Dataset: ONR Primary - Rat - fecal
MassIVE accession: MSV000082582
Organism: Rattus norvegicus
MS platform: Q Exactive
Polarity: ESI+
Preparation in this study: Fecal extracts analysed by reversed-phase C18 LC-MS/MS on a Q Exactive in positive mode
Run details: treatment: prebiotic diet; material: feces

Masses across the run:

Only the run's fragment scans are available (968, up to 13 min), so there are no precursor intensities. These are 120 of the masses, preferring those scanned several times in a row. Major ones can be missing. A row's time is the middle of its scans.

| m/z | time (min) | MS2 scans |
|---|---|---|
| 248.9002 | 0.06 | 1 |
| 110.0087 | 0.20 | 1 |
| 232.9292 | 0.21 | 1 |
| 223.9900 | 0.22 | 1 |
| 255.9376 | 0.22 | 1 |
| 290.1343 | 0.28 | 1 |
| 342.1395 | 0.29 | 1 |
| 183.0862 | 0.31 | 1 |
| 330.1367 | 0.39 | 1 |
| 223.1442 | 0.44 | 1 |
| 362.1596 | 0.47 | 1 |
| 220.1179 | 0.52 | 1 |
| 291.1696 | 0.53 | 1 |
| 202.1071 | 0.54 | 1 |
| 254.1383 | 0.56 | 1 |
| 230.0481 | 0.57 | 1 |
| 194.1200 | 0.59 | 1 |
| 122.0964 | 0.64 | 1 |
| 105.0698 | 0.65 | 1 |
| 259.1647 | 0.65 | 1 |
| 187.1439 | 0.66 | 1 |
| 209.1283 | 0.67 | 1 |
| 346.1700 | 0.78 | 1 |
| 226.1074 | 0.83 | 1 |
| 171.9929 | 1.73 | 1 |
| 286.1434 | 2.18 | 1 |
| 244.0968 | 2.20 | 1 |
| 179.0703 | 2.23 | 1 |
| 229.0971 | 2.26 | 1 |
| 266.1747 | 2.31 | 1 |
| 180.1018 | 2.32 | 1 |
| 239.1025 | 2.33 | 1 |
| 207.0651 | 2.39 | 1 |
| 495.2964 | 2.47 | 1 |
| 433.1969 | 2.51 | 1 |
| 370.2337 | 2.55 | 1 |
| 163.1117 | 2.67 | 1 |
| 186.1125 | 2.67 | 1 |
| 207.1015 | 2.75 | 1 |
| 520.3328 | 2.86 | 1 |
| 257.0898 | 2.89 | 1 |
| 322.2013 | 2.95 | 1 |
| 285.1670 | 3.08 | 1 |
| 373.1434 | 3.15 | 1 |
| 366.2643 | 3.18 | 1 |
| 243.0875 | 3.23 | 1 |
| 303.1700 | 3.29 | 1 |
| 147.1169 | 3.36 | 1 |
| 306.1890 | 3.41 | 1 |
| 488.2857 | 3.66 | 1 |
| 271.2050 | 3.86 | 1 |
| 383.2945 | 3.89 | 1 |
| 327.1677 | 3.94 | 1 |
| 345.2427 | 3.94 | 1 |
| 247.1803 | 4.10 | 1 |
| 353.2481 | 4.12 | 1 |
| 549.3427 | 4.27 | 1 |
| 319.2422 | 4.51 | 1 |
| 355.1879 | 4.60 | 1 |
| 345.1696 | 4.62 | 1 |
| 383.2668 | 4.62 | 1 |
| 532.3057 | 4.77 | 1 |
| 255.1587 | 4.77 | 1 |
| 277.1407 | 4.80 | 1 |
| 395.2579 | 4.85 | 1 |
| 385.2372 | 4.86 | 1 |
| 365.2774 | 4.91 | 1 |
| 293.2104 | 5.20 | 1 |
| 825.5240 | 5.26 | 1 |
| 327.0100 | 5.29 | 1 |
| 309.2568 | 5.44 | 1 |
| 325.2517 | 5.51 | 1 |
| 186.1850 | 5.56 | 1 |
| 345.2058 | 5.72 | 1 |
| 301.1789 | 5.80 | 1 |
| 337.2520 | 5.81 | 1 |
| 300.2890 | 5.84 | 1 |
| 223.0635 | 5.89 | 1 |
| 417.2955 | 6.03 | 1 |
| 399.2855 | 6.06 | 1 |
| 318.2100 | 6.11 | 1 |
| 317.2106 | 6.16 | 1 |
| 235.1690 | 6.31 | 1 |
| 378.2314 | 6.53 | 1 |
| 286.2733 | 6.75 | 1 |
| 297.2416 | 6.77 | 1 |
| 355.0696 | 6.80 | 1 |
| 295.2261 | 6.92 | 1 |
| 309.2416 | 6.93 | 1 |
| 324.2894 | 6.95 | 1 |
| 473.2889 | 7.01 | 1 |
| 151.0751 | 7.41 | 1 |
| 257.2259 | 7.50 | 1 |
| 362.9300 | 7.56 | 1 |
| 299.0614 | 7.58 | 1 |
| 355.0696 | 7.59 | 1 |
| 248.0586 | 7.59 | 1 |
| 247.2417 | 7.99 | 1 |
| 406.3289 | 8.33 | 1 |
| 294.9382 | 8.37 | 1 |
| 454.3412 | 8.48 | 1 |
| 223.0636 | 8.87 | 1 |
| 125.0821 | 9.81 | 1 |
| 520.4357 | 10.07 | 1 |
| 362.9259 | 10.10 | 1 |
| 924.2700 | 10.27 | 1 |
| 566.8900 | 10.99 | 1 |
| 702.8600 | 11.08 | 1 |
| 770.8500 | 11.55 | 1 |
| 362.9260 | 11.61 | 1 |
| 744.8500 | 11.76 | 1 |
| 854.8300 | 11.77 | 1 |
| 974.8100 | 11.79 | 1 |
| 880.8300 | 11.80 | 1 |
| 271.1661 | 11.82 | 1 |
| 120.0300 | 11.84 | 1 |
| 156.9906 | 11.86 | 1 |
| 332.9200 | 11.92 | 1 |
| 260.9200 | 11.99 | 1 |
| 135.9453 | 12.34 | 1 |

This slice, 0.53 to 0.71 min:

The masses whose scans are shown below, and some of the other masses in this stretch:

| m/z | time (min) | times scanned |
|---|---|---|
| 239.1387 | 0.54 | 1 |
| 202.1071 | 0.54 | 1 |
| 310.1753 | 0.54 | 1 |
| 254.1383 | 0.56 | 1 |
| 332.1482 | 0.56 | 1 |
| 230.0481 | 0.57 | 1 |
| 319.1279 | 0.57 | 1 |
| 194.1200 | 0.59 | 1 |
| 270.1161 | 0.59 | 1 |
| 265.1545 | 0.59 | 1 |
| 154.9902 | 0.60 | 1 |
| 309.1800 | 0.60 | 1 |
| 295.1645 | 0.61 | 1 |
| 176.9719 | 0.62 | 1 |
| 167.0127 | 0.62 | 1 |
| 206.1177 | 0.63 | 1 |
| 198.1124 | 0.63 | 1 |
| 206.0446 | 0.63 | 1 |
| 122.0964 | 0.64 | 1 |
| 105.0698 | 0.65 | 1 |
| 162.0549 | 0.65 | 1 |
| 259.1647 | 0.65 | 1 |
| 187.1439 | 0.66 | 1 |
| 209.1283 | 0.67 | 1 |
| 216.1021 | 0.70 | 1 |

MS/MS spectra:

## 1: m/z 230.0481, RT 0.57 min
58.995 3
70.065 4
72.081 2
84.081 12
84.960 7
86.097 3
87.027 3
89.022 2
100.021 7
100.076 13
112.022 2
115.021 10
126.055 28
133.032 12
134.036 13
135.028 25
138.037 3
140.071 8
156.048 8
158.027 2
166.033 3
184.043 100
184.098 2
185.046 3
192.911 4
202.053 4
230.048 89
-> Best ion formula, uncertain: C9H12NO4S+.
Peak assignments:
84.081: C5H10N+
100.021: C4H6NS+
100.076: C5H10NO+
115.021: C5H7OS+
126.055: C6H8NO2+
133.032: C5H9O2S+ (loss of C4H3NO2)
134.036: C8H6O2+•
140.071: C7H10NO2+ (loss of C2H2O2S)
156.048: C7H10NOS+ (loss of C2H2O3)
184.043: C8H10NO2S+ (loss of CH2O2)
230.048: precursor

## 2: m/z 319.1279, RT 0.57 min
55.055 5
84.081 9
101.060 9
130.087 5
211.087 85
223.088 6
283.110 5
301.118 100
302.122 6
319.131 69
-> Ion C16H19N2O5+, likely [M+H]+ of C16H18N2O5; structure open.
Peak assignments:
55.055: C4H7+
84.081: C5H10N+
101.060: C5H9O2+
130.087: C6H12NO2+
211.087: C13H11N2O+
301.118: C16H17N2O4+ (loss of H2O)
319.131: precursor
Candidates for C16H18N2O5 [M+H]+, with the chance of each:
1-(9H-pyrido[3,4-b]indol-1-yl)pentane-1,2,3,4,5-pentol, OCC(O)C(O)C(O)C(O)c1nccc2c1[nH]c1ccccc12 (in silico) (11%)
OCc1cc2c([nH]c3ccccc32)c(C(O)C(O)C(O)CO)n1 (6%)
1-(1H-perimidin-2-yl)pentane-1,2,3,4,5-pentol, OCC(O)C(O)C(O)C(O)C1=Nc2cccc3cccc(c23)N1 (4%)
none of these (79%)

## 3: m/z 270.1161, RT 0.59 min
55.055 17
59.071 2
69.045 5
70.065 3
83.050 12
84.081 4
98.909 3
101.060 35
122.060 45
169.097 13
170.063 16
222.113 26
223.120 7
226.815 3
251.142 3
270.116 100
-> Neutral losses: CH4S to 222.113. Candidate ion formulas, none certain: C13H20NO3S+, score 0.72. If right, neutral C13H19NO3S, [M+H]+. Assuming C13H20NO3S+: fragments: 222.113 C12H16NO3+, 170.063 C8H12NOS+, 122.060 C7H8NO+, 101.060 C5H9O2+, 84.081 C5H10N+, 83.050 C5H7O+, 70.065 C4H8N+, 55.055 C4H7+. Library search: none.

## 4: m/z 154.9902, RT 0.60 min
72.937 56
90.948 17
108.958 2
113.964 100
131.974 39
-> Reads as inorganic or metal-containing ion.

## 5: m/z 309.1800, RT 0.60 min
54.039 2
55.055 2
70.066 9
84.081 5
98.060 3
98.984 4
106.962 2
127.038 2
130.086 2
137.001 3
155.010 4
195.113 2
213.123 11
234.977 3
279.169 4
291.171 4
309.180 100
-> The ion is C16H25N2O4+. A better scan would help confirm this.
Peak assignments:
55.055: C4H7+
70.066: C4H8N+
84.081: C5H10N+
98.060: C5H8NO+
127.038: C6H7O3+
130.086: C6H12NO2+
195.113: C10H15N2O2+
213.123: C10H17N2O3+ (loss of C6H8O)
279.169: C15H23N2O3+ (loss of CH2O)
291.171: C16H23N2O3+ (loss of H2O)
309.180: precursor

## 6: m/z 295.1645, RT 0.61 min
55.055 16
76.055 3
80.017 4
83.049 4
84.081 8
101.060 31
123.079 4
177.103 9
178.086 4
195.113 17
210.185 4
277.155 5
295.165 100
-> Best ion formula, uncertain: C15H23N2O4+. A better scan would help confirm this.
Peak assignments:
55.055: C4H7+
83.049: C5H7O+
84.081: C5H10N+
101.060: C5H9O2+
177.103: C10H13N2O+
178.086: C10H12NO2+
195.113: C10H15N2O2+
277.155: C15H21N2O3+ (loss of H2O)
295.165: precursor

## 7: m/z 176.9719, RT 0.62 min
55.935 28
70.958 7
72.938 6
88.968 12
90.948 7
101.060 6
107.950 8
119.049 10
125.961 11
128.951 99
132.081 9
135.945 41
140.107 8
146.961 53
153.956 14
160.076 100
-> Probably not a sample metabolite as such: iron adduct ion, FeC3H7NO4+.

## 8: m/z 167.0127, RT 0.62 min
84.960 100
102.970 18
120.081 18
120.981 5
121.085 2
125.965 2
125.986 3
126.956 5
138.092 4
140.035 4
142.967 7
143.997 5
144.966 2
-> Probably not a sample metabolite as such: calcium adduct ion, CaC5H7N2O2+.

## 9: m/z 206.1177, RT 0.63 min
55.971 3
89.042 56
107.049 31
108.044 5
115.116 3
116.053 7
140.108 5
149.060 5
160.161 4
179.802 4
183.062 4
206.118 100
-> The ion is C12H16NO2+. A better scan would help confirm this.

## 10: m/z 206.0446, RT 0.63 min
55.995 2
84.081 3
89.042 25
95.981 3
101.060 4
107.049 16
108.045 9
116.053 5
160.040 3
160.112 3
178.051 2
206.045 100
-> Ion C10H8NO4+, likely [M+H]+ of C10H7NO4; structure open.

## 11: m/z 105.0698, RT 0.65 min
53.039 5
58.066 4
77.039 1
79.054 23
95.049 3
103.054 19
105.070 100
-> The ion is C8H9+.
Peak assignments:
53.039: C4H5+ (loss of C4H4)
79.054: C6H7+ (loss of C2H2)
105.070: precursor

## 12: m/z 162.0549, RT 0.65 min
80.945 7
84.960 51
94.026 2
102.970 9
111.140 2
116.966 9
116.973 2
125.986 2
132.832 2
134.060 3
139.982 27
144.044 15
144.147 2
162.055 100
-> Best ion formula, uncertain: C9H8NO2+. May be an in-source fragment.

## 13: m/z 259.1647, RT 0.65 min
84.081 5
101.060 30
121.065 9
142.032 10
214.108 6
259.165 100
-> Best ion formula, uncertain: C12H23N2O4+.
Peak assignments:
84.081: C5H10N+
101.060: C5H9O2+
121.065: C8H9O+
214.108: C10H16NO4+ (loss of C2H7N)
259.165: precursor

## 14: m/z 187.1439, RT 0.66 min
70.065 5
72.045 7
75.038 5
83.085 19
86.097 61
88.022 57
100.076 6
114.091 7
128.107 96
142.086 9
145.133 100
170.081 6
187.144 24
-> C9H18N2O2, seen as [M+H]+; assigned to N-(5-acetamidopentyl)acetamide, CC(=O)NCCCCCNC(C)=O.
Peak assignments:
70.065: C4H8N+
72.045: C3H6NO+
83.085: C6H11+
86.097: C5H12N+
100.076: C5H10NO+ (loss of C4H9NO)
114.091: C6H12NO+ (loss of C3H7NO)
128.107: C7H14NO+ (loss of C2H5NO)
142.086: C7H12NO2+ (loss of C2H7N)
145.133: C7H17N2O+ (loss of C2H2O)
187.144: precursor
Candidates for C9H18N2O2 [M+H]+, with the chance of each:
N-(5-acetamidopentyl)acetamide, CC(=O)NCCCCCNC(C)=O (96%)
none of these (4%)

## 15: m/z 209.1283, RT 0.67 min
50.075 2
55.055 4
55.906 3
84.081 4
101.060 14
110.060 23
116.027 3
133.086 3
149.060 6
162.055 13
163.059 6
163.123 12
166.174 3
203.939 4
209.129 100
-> The ion is C11H17N2O2+.
Peak assignments:
55.055: C4H7+
84.081: C5H10N+
101.060: C5H9O2+
110.060: C6H8NO+ (loss of C5H9NO)
149.060: C9H9O2+ (loss of C2H8N2)
163.123: C10H15N2+ (loss of CH2O2)
209.129: precursor

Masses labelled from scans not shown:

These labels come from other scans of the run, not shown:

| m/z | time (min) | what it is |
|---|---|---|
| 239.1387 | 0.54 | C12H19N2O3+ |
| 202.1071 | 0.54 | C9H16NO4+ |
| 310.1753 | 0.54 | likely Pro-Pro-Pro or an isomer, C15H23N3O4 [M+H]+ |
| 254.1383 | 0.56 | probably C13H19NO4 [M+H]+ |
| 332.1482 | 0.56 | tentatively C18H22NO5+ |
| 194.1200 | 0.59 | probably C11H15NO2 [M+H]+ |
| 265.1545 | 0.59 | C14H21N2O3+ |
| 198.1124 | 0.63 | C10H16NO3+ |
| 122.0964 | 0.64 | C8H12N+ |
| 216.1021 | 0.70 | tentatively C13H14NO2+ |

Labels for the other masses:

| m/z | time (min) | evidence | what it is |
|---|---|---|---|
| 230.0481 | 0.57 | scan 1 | tentatively C9H12NO4S+ |
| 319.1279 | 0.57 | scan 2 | probably C16H18N2O5 [M+H]+ |
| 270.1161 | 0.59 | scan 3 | not assigned |
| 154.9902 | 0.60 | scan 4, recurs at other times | probably an inorganic or metal-containing ion (perhaps background, or a peak's tail) |
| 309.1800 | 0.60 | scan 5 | probably C16H25N2O4+ |
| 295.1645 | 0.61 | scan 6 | tentatively C15H23N2O4+ |
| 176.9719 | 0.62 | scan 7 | probably an iron adduct ion |
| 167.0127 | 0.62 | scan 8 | probably a calcium adduct ion |
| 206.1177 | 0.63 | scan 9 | probably C12H16NO2+ |
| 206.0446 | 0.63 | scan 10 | probably C10H7NO4 [M+H]+ |
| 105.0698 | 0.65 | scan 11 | C8H9+ |
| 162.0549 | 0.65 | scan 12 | tentatively C9H8NO2+ |
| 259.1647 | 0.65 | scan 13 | tentatively C12H23N2O4+ |
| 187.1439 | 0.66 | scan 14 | N-(5-acetamidopentyl)acetamide, C9H18N2O2 [M+H]+ |
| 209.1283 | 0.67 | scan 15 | C11H17N2O2+ |